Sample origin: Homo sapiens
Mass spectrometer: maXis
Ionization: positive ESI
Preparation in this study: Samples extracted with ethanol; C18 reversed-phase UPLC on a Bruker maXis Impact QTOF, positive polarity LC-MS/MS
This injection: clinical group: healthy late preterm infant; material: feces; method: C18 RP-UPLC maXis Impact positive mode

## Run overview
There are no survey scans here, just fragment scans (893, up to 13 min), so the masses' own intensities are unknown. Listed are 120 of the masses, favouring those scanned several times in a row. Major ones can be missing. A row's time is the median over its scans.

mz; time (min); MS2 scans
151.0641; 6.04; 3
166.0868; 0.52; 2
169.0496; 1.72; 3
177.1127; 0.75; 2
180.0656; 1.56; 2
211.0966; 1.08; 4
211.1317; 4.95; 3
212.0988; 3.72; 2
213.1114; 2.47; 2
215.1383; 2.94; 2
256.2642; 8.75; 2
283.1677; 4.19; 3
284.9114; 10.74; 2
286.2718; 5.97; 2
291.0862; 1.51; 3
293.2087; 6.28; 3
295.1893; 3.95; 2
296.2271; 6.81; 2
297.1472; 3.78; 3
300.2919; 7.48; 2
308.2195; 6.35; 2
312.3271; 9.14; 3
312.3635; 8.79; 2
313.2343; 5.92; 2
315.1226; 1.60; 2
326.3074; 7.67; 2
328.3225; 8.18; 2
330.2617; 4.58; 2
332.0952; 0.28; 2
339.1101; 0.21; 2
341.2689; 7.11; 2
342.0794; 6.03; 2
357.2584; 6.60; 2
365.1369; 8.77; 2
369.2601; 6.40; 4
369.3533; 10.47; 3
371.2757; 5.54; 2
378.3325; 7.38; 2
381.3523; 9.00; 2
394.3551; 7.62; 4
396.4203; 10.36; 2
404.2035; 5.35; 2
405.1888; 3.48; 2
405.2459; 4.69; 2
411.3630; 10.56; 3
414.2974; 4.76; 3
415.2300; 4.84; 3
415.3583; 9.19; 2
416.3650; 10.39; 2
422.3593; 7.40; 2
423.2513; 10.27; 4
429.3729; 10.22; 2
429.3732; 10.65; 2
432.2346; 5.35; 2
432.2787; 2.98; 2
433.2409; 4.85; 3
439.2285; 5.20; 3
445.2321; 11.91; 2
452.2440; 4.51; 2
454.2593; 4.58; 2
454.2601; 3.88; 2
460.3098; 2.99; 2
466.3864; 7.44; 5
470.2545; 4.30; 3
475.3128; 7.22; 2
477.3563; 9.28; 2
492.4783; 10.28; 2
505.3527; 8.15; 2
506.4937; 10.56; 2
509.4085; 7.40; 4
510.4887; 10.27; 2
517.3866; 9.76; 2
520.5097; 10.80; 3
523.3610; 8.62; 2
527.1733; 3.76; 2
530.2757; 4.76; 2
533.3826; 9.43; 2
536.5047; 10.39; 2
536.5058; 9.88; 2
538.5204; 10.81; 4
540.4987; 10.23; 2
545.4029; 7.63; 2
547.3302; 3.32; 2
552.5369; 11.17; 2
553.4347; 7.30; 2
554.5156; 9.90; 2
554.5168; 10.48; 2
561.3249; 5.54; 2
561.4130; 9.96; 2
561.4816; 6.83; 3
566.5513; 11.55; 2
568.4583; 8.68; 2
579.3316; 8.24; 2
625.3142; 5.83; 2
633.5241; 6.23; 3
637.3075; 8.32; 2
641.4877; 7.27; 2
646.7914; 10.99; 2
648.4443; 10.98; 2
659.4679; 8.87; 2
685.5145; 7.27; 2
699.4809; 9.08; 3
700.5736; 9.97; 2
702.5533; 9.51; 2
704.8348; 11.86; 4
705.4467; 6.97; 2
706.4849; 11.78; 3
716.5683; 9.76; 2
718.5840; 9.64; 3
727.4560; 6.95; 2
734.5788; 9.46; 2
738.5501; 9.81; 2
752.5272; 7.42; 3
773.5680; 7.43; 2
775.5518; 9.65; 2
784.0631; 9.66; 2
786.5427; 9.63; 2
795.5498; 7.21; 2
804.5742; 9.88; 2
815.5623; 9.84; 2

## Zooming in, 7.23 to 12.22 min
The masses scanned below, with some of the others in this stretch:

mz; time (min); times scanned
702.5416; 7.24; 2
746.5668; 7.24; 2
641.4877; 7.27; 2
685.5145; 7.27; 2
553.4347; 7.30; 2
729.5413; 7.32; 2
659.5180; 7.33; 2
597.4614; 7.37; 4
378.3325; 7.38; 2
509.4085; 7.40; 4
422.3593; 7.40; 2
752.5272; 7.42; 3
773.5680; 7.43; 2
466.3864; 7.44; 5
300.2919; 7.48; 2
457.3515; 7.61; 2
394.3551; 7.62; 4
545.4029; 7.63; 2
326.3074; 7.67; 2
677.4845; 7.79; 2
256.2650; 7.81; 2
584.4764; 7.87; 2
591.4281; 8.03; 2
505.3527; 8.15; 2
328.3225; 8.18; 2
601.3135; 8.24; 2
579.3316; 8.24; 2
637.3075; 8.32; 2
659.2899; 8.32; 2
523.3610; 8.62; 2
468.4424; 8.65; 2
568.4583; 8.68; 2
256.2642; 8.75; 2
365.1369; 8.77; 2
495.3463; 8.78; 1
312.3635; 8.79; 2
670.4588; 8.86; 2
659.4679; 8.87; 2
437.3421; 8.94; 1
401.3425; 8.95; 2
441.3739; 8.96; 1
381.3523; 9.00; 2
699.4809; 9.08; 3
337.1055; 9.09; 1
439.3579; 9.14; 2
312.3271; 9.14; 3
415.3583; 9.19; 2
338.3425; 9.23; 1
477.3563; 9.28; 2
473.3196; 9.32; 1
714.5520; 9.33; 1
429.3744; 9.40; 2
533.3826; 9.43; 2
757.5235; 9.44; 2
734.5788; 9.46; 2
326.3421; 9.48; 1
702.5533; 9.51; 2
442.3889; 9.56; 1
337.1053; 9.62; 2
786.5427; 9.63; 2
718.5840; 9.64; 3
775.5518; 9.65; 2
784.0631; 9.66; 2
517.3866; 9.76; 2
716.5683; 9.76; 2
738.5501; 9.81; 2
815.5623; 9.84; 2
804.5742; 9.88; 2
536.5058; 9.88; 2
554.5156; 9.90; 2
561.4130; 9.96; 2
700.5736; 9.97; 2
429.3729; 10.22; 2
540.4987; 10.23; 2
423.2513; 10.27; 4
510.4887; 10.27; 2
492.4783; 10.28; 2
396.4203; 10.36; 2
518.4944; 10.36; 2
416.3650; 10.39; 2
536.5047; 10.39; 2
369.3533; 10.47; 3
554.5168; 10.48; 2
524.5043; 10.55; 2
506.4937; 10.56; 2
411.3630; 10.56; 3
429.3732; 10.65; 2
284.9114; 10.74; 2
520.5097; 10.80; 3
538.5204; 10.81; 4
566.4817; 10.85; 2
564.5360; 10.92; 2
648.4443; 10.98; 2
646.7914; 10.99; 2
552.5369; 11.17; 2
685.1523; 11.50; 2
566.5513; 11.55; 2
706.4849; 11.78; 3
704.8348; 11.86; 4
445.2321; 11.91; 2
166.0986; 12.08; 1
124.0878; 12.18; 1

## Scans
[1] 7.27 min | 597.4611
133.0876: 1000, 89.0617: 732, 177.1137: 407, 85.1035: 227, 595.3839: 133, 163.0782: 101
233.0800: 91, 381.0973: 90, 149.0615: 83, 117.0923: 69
Likely formula C31H64O10 ([M+H]+, ion C31H65O10+). Estimated probability 0.82. Class: Organooxygen compounds. This scan alone may not settle the call.
Candidates for C31H64O10 [M+H]+, with the chance of each: CCCCCCCCCCCCCOCCOCCOCCOCCOCCOCCOCCOCCOCCO, p=21%; CC(C)CCCCCCCCCCOCCOCCOCCOCCOCCOCCOCCOCCOCCO, p=3%; CCCCCCCCCCC(C)COCCOCCOCCOCCOCCOCCOCCOCCOCCO, p=3%; not listed, p=73%
Peak formulas, by exact mass: m/z 177.1137 C8H17O4+; m/z 149.0615 C9H9O2+; m/z 133.0876 C6H13O3+; m/z 117.0923 C6H13O2+; m/z 89.0617 C4H9O2+

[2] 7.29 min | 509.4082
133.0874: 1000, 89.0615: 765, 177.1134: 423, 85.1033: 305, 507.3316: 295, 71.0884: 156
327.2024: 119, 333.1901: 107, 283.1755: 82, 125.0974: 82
Ion formula probably C27H57O8+. Estimated probability 0.52.
Candidates for C27H56O8 [M+H]+, with the chance of each: CCCCCCCCCCCCCOCCOCCOCCOCCOCCOCCOCCO, p=21%; CC(C)CCCCCCCCCCOCCOCCOCCOCCOCCOCCOCCO, p=4%; not listed, p=75%
Peak formulas, by exact mass: m/z 327.2024 C14H31O8+ (C13H26 lost); m/z 283.1755 C12H27O7+; m/z 125.0974 C8H13O+

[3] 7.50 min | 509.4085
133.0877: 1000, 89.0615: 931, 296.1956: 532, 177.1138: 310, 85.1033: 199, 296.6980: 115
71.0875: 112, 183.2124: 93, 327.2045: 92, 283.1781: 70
Likely formula C27H56O8 ([M+H]+, ion C27H57O8+). This scan alone may not settle the call. Estimated probability 0.71.
Candidates for C27H56O8 [M+H]+, with the chance of each: CCCCCCCCCCCCCOCCOCCOCCOCCOCCOCCOCCO, p=8%; CC(C)CCCCCCCCCCOCCOCCOCCOCCOCCOCCOCCO, p=6%; not listed, p=86%
Peak formulas, by exact mass: m/z 327.2045 C14H31O8+ (C13H26 lost); m/z 283.1781 C12H27O7+; m/z 183.2124 C13H27+; m/z 71.0875 C5H11+

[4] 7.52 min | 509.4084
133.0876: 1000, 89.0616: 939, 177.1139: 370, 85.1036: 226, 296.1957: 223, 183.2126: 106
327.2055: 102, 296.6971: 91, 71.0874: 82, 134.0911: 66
Likely formula C27H56O8 ([M+H]+, ion C27H57O8+). This scan alone may not settle the call. Estimated probability 0.78.
Candidates for C27H56O8 [M+H]+, with the chance of each: CCCCCCCCCCCCCOCCOCCOCCOCCOCCOCCOCCO, p=9%; CC(C)CCCCCCCCCCOCCOCCOCCOCCOCCOCCOCCO, p=7%; not listed, p=84%
Peak formulas, by exact mass: m/z 327.2055 C14H31O8+ (C13H26 lost); m/z 183.2126 C13H27+; m/z 71.0874 C5H11+

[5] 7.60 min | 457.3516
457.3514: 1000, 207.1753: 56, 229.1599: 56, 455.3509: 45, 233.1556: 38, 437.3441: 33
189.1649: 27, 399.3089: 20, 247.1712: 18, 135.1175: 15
Ion formula probably C24H50NaO6+. This ion alone may not settle the call.

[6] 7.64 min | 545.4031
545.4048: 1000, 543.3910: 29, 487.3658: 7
Ion formula probably C28H58NaO8+. This ion alone may not settle the call.

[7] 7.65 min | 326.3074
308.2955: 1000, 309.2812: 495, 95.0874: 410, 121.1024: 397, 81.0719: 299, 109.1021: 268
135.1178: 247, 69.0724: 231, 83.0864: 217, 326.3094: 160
Ion formula probably C20H40NO2+. This scan alone may not settle the call. Estimated probability 0.72.
Peak formulas, by exact mass: m/z 326.3094 precursor; m/z 309.2812 C20H37O2+ (NH3 lost); m/z 308.2955 C20H38NO+ (H2O lost); m/z 135.1178 C10H15+; m/z 121.1024 C9H13+; m/z 109.1021 C8H13+; m/z 95.0874 C7H11+; m/z 83.0864 C6H11+; m/z 81.0719 C6H9+

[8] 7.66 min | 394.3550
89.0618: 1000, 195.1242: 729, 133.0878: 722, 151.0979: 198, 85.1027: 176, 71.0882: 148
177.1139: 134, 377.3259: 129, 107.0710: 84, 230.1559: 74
Likely formula C21H44O5 ([M+NH4]+, ion C21H48NO5+). Estimated probability 0.96. Class: Organooxygen compounds.
Candidates for C21H44O5 [M+NH4]+, with the chance of each: 2-[2-[2-(2-tridecoxyethoxy)ethoxy]ethoxy]ethanol, CCCCCCCCCCCCCOCCOCCOCCOCCO, p=13%; 2-[2-[2-(2-tridecan-7-yloxyethoxy)ethoxy]ethoxy]ethanol, CCCCCCC(CCCCCC)OCCOCCOCCOCCO, p=6%; CCCCCCCCCCCC(C)OCCOCCOCCOCCO (in silico), p=4%; not listed, p=77%
Peak formulas, by exact mass: m/z 377.3259 C21H45O5+ (NH3 lost); m/z 195.1242 C8H19O5+ (C13H29N lost); m/z 151.0979 C6H15O4+; m/z 107.0710 C4H11O3+; m/z 85.1027 C6H13+

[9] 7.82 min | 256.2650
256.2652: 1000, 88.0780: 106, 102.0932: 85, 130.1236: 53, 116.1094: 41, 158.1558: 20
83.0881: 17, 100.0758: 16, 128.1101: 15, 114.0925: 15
Likely Palmitamide, CCCCCCCCCCCCCCCC(N)=O or a close isomer (C16H33NO, [M+H]+). Estimated probability 0.76. Class: Fatty Acyls.
Peak formulas, by exact mass: m/z 256.2652 precursor; m/z 158.1558 C9H20NO+ (C7H14 lost); m/z 130.1236 C7H16NO+ (C9H18 lost); m/z 114.0925 C6H12NO+ (C10H22 lost); m/z 102.0932 C5H12NO+ (C11H22 lost); m/z 100.0758 C5H10NO+ (C11H24 lost)

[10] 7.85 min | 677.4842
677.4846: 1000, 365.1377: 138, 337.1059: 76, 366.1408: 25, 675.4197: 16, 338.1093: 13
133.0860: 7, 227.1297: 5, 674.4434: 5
Ion formula probably C34H70NaO11+. This ion alone may not settle the call.

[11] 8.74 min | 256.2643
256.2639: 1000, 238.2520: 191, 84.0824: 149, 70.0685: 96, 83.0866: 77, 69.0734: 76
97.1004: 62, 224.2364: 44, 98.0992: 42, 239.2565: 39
Likely formula C16H33NO ([M+H]+, ion C16H34NO+). Estimated probability 0.98.
Peak formulas, by exact mass: m/z 256.2639 precursor; m/z 238.2520 C16H32N+ (H2O lost); m/z 224.2364 C15H30N+ (CH4O lost); m/z 97.1004 C7H13+ (C9H21NO lost); m/z 84.0824 C5H10N+ (C11H24O lost); m/z 83.0866 C6H11+ (C10H23NO lost)

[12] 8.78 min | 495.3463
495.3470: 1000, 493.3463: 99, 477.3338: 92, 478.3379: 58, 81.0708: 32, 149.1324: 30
Ion formula probably C30H48NaO4+. Estimated probability 0.71.
Peak formulas, by exact mass: m/z 495.3470 precursor; m/z 477.3338 C30H46NaO3+ (H2O lost); m/z 149.1324 C11H17+; m/z 81.0708 C6H9+

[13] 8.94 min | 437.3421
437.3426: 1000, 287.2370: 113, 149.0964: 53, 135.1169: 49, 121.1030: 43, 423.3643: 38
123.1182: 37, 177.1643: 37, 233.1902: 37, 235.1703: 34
Ion formula probably C30H45O2+. This scan alone may not settle the call. Estimated probability 0.86.
Peak formulas, by exact mass: m/z 437.3426 precursor; m/z 287.2370 C20H31O+ (C10H14O lost); m/z 235.1703 C15H23O2+; m/z 233.1902 C16H25O+; m/z 177.1643 C13H21+; m/z 149.0964 C10H13O+; m/z 135.1169 C10H15+; m/z 123.1182 C9H15+; m/z 121.1030 C9H13+

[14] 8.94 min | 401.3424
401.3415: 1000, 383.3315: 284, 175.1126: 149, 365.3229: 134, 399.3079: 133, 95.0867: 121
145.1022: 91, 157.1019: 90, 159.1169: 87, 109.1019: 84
[M+H]+ of C27H44O2; best candidate, uncertain: 7-Oxocholesterol, CC(C)CCCC(C)C1CCC2C3C(=O)C=C4CC(O)CCC4(C)C3CCC12C. Estimated probability 0.53. Class: Steroids and steroid derivatives.
Candidates for C27H44O2 [M+H]+, with the chance of each: 7-Oxocholesterol, CC(C)CCCC(C)C1CCC2C3C(=O)C=C4CC(O)CCC4(C)C3CCC12C, p=53%; alfacalcidol, C=C1C(=CC=C2CCCC3(C)C2CCC3C(C)CCCC(C)C)CC(O)CC1O, p=10%; C=C1CCC(O)CC1=CC(O)=C1CCCC2(C)C1CCC2C(C)CCCC(C)C, p=7%; CC(C)CCCC(C)C1CCC2C3C(=O)C=C4CCCC(O)C4(C)C3CCC12C, p=5%; C=C1CCC(O)(O)CC1=CC=C1CCCC2(C)C1CCC2C(C)CCCC(C)C, p=5%; not listed, p=20%
Peak formulas, by exact mass: m/z 401.3415 precursor; m/z 383.3315 C27H43O+ (H2O lost); m/z 365.3229 C27H41+ (2 H2O lost); m/z 175.1126 C12H15O+; m/z 159.1169 C12H15+; m/z 157.1019 C12H13+; m/z 145.1022 C11H13+; m/z 109.1019 C8H13+; m/z 95.0867 C7H11+

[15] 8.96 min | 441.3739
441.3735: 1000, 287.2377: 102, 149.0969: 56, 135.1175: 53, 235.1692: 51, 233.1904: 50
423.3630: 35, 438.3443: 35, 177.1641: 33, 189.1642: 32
[M+H]+ of C30H48O2, probably 11-oxo-alpha-amyrin, CC1CCC2(C)CCC3(C)C(=CC(=O)C4C5(C)CCC(O)C(C)(C)C5CCC43C)C2C1C. Estimated probability 0.73. Class: Prenol lipids.
Candidates for C30H48O2 [M+H]+, with the chance of each: 11-oxo-alpha-amyrin, CC1CCC2(C)CCC3(C)C(=CC(=O)C4C5(C)CCC(O)C(C)(C)C5CCC43C)C2C1C, p=73%; 11-oxo-beta-amyrin, CC1(C)CCC2(C)CCC3(C)C(=CC(=O)C4C5(C)CCC(O)C(C)(C)C5CCC43C)C2C1, p=16%; not listed, p=11%
Peak formulas, by exact mass: m/z 441.3735 precursor; m/z 423.3630 C30H47O+ (H2O lost); m/z 287.2377 C20H31O+ (C10H18O lost); m/z 235.1692 C15H23O2+; m/z 233.1904 C16H25O+; m/z 189.1642 C14H21+; m/z 177.1641 C13H21+; m/z 149.0969 C10H13O+; m/z 135.1175 C10H15+

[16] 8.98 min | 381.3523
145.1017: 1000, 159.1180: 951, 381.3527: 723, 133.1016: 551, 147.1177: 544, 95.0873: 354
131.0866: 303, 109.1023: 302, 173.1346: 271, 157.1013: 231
Likely formula C28H48O2 ([M+H-2H2O]+, ion C28H45+). Estimated probability 0.72.
Peak formulas, by exact mass: m/z 381.3527 precursor; m/z 173.1346 C13H17+; m/z 159.1180 C12H15+; m/z 157.1013 C12H13+; m/z 147.1177 C11H15+; m/z 145.1017 C11H13+; m/z 133.1016 C10H13+; m/z 131.0866 C10H11+; m/z 109.1023 C8H13+; m/z 95.0873 C7H11+

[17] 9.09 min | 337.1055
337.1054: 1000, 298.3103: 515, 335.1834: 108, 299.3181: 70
Ion formula probably C18H18NaO5+. This scan alone may not settle the call.

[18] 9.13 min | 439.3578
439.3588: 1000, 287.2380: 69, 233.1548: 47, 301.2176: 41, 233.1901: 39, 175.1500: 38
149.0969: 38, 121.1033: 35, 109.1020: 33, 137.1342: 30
Likely formula C30H46O2 ([M+H]+, ion C30H47O2+). Estimated probability 0.94. Class: Prenol lipids.
Candidates for C30H46O2 [M+H]+, with the chance of each: Olean-12-ene-3,11-dione, CC1(C)CCC2(C)CCC3(C)C(=CC(=O)C4C5(C)CCC(=O)C(C)(C)C5CCC43C)C2C1, p=8%; CC1CCC2(C)CCC3(C)C(=CC(=O)C4C5(C)CCC(=O)C(C)(C)C5CCC43C)C2C1C, p=5%; CC1(CO)CCC2(C)CCC3(C)C(=CC(=O)C4C5(C)CC=CC(C)(C)C5CCC43C)C2C1, p=4%; not listed, p=83%
Peak formulas, by exact mass: m/z 439.3588 precursor; m/z 301.2176 C20H29O2+ (C10H18 lost); m/z 287.2380 C20H31O+ (C10H16O lost); m/z 233.1901 C16H25O+; m/z 233.1548 C15H21O2+; m/z 175.1500 C13H19+; m/z 149.0969 C10H13O+; m/z 137.1342 C10H17+; m/z 109.1020 C8H13+

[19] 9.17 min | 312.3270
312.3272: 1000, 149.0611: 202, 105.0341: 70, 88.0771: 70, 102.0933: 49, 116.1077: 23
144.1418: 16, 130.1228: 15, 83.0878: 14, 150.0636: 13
Likely formula C20H41NO ([M+H]+, ion C20H42NO+).

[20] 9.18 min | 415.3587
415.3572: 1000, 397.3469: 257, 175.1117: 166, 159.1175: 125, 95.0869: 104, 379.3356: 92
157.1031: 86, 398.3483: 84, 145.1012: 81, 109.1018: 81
Ion formula probably C28H47O2+. Estimated probability 0.88.
Candidates for C28H46O2 [M+H]+, with the chance of each: CC(C)C(C)CCC(C)C1CCC2C3C(C=O)=C4CC(O)CCC4(C)C3CCC12C, p=20%; CCC(CCCC1CCC2C3C(=O)C=C4CC(O)CCC4(C)C3CCC12C)C(C)C, p=9%; CC(CCCC(C)(C)C)C1CCC2C3C(=O)C=C4CC(O)CCC4(C)C3CCC12C, p=9%; 7-Ketocampesterol, CC(C)C(C)CCC(C)C1CCC2C3C(=O)C=C4CC(O)CCC4(C)C3CCC12C, p=6%; C=C1C(=CC=C2CCCC3(C)C2CCC3C(C)CCC(C)C(C)C)CC(O)CC1O, p=5%; not listed, p=51%
Peak formulas, by exact mass: m/z 415.3572 precursor; m/z 397.3469 C28H45O+ (H2O lost); m/z 379.3356 C28H43+ (2 H2O lost); m/z 175.1117 C12H15O+; m/z 159.1175 C12H15+; m/z 157.1031 C12H13+; m/z 145.1012 C11H13+; m/z 109.1018 C8H13+; m/z 95.0869 C7H11+

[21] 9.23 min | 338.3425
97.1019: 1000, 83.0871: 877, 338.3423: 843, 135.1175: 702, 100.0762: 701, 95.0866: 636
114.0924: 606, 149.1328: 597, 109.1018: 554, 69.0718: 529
Likely formula C22H43NO ([M+H]+, ion C22H44NO+). Estimated probability 0.96. Class: Fatty Acyls.
Peak formulas, by exact mass: m/z 338.3423 precursor; m/z 149.1328 C11H17+; m/z 135.1175 C10H15+; m/z 114.0924 C6H12NO+; m/z 109.1018 C8H13+; m/z 100.0762 C5H10NO+; m/z 97.1019 C7H13+; m/z 95.0866 C7H11+; m/z 83.0871 C6H11+; m/z 69.0718 C5H9+

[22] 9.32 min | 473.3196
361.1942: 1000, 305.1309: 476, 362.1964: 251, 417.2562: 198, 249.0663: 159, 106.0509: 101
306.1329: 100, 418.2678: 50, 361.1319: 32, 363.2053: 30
Likely formula C29H45O3P ([M+H]+, ion C29H46O3P+). Estimated probability 0.94. Class: Benzene and substituted derivatives.
Candidates for C29H45O3P [M+H]+, with the chance of each: CC(C)(C)c1ccc(OP(C)(=O)Oc2ccc(C(C)(C)C)cc2C(C)(C)C)c(C(C)(C)C)c1, p=25%; bis(2,4-ditert-butylphenyl) methyl phosphite, COP(Oc1ccc(C(C)(C)C)cc1C(C)(C)C)Oc1ccc(C(C)(C)C)cc1C(C)(C)C, p=14%; Cc1cc(C(C)(C)C)c(OP(O)Oc2ccc(C(C)(C)C)cc2C(C)(C)C)c(C(C)(C)C)c1, p=11%; not listed, p=50%
Peak formulas, by exact mass: m/z 417.2562 C25H38O3P+ (C4H8 lost); m/z 361.1942 C21H30O3P+ (C8H16 lost); m/z 305.1309 C17H22O3P+ (C12H24 lost); m/z 249.0663 C13H14O3P+

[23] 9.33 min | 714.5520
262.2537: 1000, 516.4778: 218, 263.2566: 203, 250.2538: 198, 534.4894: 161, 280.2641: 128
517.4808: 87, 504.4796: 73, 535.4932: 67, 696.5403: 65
A weak lead: HexCer 34:2;O3, C40H75NO9, [M+H]+. Estimated probability 0.52.
Peak formulas, by exact mass: m/z 696.5403 C40H74NO8+ (H2O lost); m/z 534.4894 C34H64NO3+ (C6H12O6 lost); m/z 516.4778 C34H62NO2+ (C6H14O7 lost); m/z 504.4796 C33H62NO2+; m/z 280.2641 C18H34NO+; m/z 262.2537 C18H32N+; m/z 250.2538 C17H32N+

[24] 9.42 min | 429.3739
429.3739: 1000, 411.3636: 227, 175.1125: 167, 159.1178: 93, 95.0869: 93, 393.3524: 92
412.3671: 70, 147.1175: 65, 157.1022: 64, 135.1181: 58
Likely formula C29H48O2 ([M+H]+, ion C29H49O2+). Estimated probability 0.90. Class: Steroids and steroid derivatives.
Candidates for C29H48O2 [M+H]+, with the chance of each: CCC(CCC(C)C1CCC2C3C(=O)C=C4CC(O)CCC4(C)C3CCC12C)C(C)C, p=30%; CCC(CCC(C)C1CCC2C3C(C=O)=C4CC(O)CCC4(C)C3CCC12C)C(C)C, p=8%; Stigmastane-3,6-dione, CCC(CCC(C)C1CCC2C3CC(=O)C4CC(=O)CCC4(C)C3CCC12C)C(C)C, p=5%; CCC(CCC(C)C1CCC2C3C(=O)C(=O)C4CCCCC4(C)C3CCC12C)C(C)C, p=3%; not listed, p=54%
Peak formulas, by exact mass: m/z 429.3739 precursor; m/z 411.3636 C29H47O+ (H2O lost); m/z 393.3524 C29H45+ (2 H2O lost); m/z 175.1125 C12H15O+; m/z 159.1178 C12H15+; m/z 157.1022 C12H13+; m/z 147.1175 C11H15+; m/z 135.1181 C10H15+; m/z 95.0869 C7H11+

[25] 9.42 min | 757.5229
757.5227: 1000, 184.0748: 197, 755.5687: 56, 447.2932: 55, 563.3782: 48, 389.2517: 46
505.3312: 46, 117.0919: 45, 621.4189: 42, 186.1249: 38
Ion formula probably C42H75N2NaO6P+. This ion alone may not settle the call. Estimated probability 0.85.
Peak formulas, by exact mass: m/z 757.5227 precursor; m/z 447.2932 C20H45N2NaO5P+; m/z 186.1249 C11H17NNa+; m/z 117.0919 C6H13O2+

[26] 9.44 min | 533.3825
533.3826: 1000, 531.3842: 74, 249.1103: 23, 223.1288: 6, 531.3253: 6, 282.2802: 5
Ion formula probably C30H54NaO6+. This ion alone may not settle the call.

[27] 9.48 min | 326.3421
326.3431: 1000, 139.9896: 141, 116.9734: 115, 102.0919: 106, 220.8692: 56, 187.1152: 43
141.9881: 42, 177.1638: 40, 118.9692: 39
Ion formula probably C21H44NO+. This scan alone may not settle the call.

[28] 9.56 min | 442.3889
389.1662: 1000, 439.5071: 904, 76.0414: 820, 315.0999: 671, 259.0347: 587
Ion formula probably C26H52NO4+. This scan alone may not settle the call. Much of the strong signal is not assigned to this ion.

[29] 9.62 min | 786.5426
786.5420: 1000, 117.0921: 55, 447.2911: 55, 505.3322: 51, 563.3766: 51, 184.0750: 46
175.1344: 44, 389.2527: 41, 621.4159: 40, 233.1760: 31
Probably PC O-36:6, C44H78NO7P, as [M+Na]+. This ion alone may not settle the call. Estimated probability 0.72.
Peak formulas, by exact mass: m/z 786.5420 precursor; m/z 233.1760 C12H25O4+; m/z 175.1344 C9H19O3+; m/z 117.0921 C6H13O2+

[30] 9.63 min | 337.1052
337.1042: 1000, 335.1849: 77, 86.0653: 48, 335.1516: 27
Ion formula probably C18H18NaO5+. This scan alone may not settle the call.

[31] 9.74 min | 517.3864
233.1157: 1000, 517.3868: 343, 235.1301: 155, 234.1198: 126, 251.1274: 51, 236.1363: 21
Ion formula probably C30H54NaO5+. This ion alone may not settle the call. Estimated probability 0.73.
Peak formulas, by exact mass: m/z 517.3868 precursor; m/z 235.1301 C12H20NaO3+

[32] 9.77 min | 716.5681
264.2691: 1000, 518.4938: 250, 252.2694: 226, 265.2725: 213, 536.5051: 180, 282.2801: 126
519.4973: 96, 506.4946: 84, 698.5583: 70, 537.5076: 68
Likely formula C40H77NO9 ([M+H]+, ion C40H78NO9+). Estimated probability 1.00. Class: Sphingolipids.
Peak formulas, by exact mass: m/z 698.5583 C40H76NO8+ (H2O lost); m/z 536.5051 C34H66NO3+ (C6H12O6 lost); m/z 518.4938 C34H64NO2+ (C6H14O7 lost); m/z 506.4946 C33H64NO2+; m/z 282.2801 C18H36NO+; m/z 264.2691 C18H34N+; m/z 252.2694 C17H34N+

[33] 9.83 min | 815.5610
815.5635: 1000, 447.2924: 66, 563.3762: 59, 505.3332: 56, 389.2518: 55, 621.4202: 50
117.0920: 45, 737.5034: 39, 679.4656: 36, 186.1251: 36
Ion formula probably C46H81NaO8P+. This ion alone may not settle the call. Estimated probability 0.68.
Peak formulas, by exact mass: m/z 815.5635 precursor; m/z 117.0920 C6H13O2+

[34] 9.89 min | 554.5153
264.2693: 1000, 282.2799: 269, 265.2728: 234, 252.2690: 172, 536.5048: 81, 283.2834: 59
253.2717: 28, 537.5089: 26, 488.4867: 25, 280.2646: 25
Likely formula C34H67NO4 ([M+H]+, ion C34H68NO4+). Estimated probability 0.99.
Peak formulas, by exact mass: m/z 536.5048 C34H66NO3+ (H2O lost); m/z 282.2799 C18H36NO+; m/z 264.2693 C18H34N+; m/z 252.2690 C17H34N+

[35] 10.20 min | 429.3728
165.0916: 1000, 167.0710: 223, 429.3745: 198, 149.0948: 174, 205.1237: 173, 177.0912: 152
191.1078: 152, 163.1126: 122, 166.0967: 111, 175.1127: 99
Composition C29H49O2+; not identified further. Estimated probability 0.96. Class: Prenol lipids.
Peak formulas, by exact mass: m/z 429.3745 precursor; m/z 205.1237 C13H17O2+; m/z 191.1078 C12H15O2+; m/z 177.0912 C11H13O2+; m/z 175.1127 C12H15O+; m/z 165.0916 C10H13O2+; m/z 163.1126 C11H15O+; m/z 149.0948 C10H13O+

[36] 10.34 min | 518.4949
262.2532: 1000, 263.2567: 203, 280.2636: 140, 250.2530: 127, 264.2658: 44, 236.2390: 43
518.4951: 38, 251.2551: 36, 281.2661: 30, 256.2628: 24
Likely formula C34H65NO3 ([M+H-H2O]+, ion C34H64NO2+). Estimated probability 0.98.
Peak formulas, by exact mass: m/z 518.4951 precursor; m/z 280.2636 C18H34NO+; m/z 264.2658 C18H34N+; m/z 262.2532 C18H32N+; m/z 250.2530 C17H32N+; m/z 236.2390 C16H30N+

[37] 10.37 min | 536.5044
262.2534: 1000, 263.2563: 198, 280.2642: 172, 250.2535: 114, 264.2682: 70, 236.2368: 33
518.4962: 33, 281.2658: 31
Comes out with scan 36, and together they fit one molecule, C34H65NO3, as [M+H-H2O]+ there and [M+H]+ here. A weak lead: Cer 34:2;O2, C34H65NO3, [M+H]+. Estimated probability 0.54.
Peak formulas, by exact mass: m/z 280.2642 C18H34NO+; m/z 264.2682 C18H34N+; m/z 262.2534 C18H32N+; m/z 250.2535 C17H32N+

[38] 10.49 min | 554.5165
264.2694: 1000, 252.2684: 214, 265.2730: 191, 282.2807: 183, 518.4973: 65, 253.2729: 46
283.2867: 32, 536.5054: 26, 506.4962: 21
Likely formula C34H67NO4 ([M+H]+, ion C34H68NO4+). Estimated probability 1.00. Class: Sphingolipids.
Peak formulas, by exact mass: m/z 518.4973 C34H64NO2+ (2 H2O lost); m/z 282.2807 C18H36NO+; m/z 264.2694 C18H34N+; m/z 252.2684 C17H34N+

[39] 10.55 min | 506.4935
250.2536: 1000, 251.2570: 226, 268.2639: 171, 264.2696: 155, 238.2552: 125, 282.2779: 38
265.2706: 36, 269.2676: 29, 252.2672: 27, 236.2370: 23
Likely formula C33H65NO3 ([M+H-H2O]+, ion C33H64NO2+). Estimated probability 1.00. Class: Sphingolipids.
Peak formulas, by exact mass: m/z 268.2639 C17H34NO+; m/z 264.2696 C18H34N+; m/z 250.2536 C17H32N+; m/z 238.2552 C16H32N+

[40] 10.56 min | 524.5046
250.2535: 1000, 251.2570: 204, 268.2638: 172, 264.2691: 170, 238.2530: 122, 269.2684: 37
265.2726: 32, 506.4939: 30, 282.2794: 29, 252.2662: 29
Comes out with scan 39, and together they fit one molecule, C33H65NO3, as [M+H-H2O]+ there and [M+H]+ here. So this ion is probably C33H66NO3+.
Peak formulas, by exact mass: m/z 268.2638 C17H34NO+; m/z 264.2691 C18H34N+; m/z 250.2535 C17H32N+; m/z 238.2530 C16H32N+

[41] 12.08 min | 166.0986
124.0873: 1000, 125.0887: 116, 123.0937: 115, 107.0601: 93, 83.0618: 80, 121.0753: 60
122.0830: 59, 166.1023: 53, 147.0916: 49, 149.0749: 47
Likely formula C8H11N3O ([M+H]+, ion C8H12N3O+). Estimated probability 0.97.
Peak formulas, by exact mass: m/z 124.0873 C6H10N3+ (C2H2O lost); m/z 123.0937 C7H11N2+ (HNCO lost); m/z 121.0753 C7H9N2+ (CH3NO lost); m/z 107.0601 C6H7N2+ (C2H5NO lost); m/z 83.0618 C4H7N2+ (C4H5NO lost)

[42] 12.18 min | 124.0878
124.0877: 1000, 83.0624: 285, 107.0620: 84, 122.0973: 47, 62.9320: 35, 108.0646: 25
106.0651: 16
Composition C6H10N3+; not identified further. Estimated probability 1.00. Class: Diazines.
Peak formulas, by exact mass: m/z 124.0877 precursor; m/z 107.0620 C6H7N2+ (NH3 lost); m/z 83.0624 C4H7N2+ (C2H3N lost)

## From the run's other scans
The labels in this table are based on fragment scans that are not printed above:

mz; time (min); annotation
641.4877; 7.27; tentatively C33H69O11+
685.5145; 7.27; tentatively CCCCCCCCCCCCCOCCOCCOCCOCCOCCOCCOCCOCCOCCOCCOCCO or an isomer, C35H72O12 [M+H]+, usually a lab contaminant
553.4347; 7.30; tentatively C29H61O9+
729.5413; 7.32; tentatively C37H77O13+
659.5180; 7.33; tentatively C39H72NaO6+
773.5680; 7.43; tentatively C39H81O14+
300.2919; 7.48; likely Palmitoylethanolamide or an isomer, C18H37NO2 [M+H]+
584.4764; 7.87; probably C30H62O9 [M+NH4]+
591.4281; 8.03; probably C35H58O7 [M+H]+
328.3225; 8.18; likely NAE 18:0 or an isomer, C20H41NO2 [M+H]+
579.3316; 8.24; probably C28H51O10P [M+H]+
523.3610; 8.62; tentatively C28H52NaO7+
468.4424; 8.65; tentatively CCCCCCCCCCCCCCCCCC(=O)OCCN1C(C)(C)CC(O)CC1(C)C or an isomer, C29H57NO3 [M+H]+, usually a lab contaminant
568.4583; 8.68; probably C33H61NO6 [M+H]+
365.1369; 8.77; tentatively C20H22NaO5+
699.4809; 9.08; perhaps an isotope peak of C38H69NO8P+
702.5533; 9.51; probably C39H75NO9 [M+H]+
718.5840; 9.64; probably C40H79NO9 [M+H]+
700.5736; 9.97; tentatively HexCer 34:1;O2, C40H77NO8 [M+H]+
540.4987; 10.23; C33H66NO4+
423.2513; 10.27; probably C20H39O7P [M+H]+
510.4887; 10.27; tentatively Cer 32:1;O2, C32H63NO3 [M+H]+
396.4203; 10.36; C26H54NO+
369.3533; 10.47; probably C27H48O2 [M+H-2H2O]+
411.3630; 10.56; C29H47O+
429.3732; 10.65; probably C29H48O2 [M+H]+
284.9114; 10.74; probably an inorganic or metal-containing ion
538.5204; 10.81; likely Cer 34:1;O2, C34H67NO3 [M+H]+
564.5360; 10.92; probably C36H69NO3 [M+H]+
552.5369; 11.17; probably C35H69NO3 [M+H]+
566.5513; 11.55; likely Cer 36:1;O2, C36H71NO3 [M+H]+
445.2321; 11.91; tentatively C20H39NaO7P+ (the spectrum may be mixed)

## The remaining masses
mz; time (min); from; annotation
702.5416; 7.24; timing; probably [M+NH4]+ of the molecule that gives 685.5145 (C35H72O12), usually a lab contaminant
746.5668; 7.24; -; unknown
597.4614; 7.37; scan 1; probably C31H64O10 [M+H]+
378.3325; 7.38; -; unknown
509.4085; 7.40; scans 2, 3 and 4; probably C27H56O8 [M+H]+
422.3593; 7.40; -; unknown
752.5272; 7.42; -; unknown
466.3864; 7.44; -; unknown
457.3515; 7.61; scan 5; tentatively C24H50NaO6+
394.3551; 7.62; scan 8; probably C21H44O5 [M+NH4]+
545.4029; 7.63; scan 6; tentatively C28H58NaO8+
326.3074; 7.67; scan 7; tentatively C20H40NO2+
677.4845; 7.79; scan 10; tentatively C34H70NaO11+
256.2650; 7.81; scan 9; likely Palmitamide or an isomer, C16H33NO [M+H]+, usually a lab contaminant
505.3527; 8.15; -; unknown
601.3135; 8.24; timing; probably [M+Na]+ of the molecule that gives 579.3316 (C28H51O10P)
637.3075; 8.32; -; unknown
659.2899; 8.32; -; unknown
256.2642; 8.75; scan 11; probably C16H33NO [M+H]+
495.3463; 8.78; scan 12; tentatively C30H48NaO4+
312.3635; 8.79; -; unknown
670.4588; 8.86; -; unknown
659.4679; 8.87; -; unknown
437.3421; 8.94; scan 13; tentatively C30H45O2+
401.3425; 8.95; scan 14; tentatively 7-Oxocholesterol, C27H44O2 [M+H]+
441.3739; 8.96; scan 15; likely 11-oxo-alpha-amyrin, C30H48O2 [M+H]+
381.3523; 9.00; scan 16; probably C28H48O2 [M+H-2H2O]+
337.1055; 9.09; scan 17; tentatively C18H18NaO5+
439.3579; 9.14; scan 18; probably C30H46O2 [M+H]+
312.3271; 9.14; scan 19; probably C20H41NO [M+H]+
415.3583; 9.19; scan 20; tentatively C28H47O2+
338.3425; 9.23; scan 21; probably C22H43NO [M+H]+
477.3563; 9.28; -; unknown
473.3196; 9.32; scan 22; probably C29H45O3P [M+H]+
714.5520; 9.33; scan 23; tentatively HexCer 34:2;O3, C40H75NO9 [M+H]+
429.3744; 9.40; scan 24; probably C29H48O2 [M+H]+
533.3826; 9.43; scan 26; tentatively C30H54NaO6+
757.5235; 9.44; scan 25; tentatively C42H75N2NaO6P+
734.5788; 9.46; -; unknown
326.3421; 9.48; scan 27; tentatively C21H44NO+
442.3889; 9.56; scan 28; tentatively C26H52NO4+ (the spectrum may be mixed)
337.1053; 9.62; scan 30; tentatively C18H18NaO5+
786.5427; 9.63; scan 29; likely PC O-36:6, C44H78NO7P [M+Na]+
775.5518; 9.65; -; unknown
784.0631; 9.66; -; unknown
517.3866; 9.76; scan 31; tentatively C30H54NaO5+
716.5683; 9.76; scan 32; probably C40H77NO9 [M+H]+
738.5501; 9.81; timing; probably [M+Na]+ of the molecule that gives 716.5683 (C40H77NO9)
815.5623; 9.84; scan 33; tentatively C46H81NaO8P+
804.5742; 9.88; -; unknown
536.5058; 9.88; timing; probably [M+H-H2O]+ of the molecule that gives 554.5156 (C34H67NO4)
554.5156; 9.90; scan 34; probably C34H67NO4 [M+H]+
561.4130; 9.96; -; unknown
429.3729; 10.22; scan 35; C29H49O2+
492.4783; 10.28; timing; probably [M+H-H2O]+ of the molecule that gives 510.4887 (tentatively Cer 32:1;O2)
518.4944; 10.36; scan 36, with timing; probably [M+H-H2O]+ of the molecule that gives 536.5047 (tentatively Cer 34:2;O2)
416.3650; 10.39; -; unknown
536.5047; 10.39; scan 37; tentatively Cer 34:2;O2, C34H65NO3 [M+H]+
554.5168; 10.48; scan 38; probably C34H67NO4 [M+H]+
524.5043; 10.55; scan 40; probably C33H65NO3 [M+H]+
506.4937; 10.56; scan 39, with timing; probably [M+H-H2O]+ of the molecule that gives 524.5043 (C33H65NO3)
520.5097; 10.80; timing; probably [M+H-H2O]+ of the molecule that gives 538.5204 (likely Cer 34:1;O2)
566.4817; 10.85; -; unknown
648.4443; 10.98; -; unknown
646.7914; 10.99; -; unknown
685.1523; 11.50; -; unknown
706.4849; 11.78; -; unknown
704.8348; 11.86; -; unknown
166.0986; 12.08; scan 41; probably C8H11N3O [M+H]+
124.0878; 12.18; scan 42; C6H10N3+

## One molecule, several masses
- At 7.27 min, 2 masses probably come from one molecule, tentatively CCCCCCCCCCCCCOCCOCCOCCOCCOCCOCCOCCOCCOCCOCCOCCO or an isomer (C35H72O12), usually a lab contaminant: 685.5145 [M+H]+ and 702.5416 [M+NH4]+.
- At 8.24 min, 2 masses probably come from one molecule, C28H51O10P: 579.3316 [M+H]+ and 601.3135 [M+Na]+.
- At 9.76 min, 2 masses probably come from one molecule, C40H77NO9: 716.5683 [M+H]+ and 738.5501 [M+Na]+.
- At 9.90 min, 2 masses probably come from one molecule, C34H67NO4: 554.5156 [M+H]+ and 536.5058 [M+H-H2O]+.
- At 10.27 min, 2 masses probably come from one molecule, tentatively Cer 32:1;O2 (C32H63NO3): 510.4887 [M+H]+ and 492.4783 [M+H-H2O]+.
- At 10.39 min, 2 masses probably come from one molecule, tentatively Cer 34:2;O2 (C34H65NO3): 536.5047 [M+H]+ and 518.4944 [M+H-H2O]+.
- At 10.55 min, 2 masses probably come from one molecule, C33H65NO3: 524.5043 [M+H]+ and 506.4937 [M+H-H2O]+.
- At 10.81 min, 2 masses probably come from one molecule, likely Cer 34:1;O2 (C34H67NO3): 538.5204 [M+H]+ and 520.5097 [M+H-H2O]+.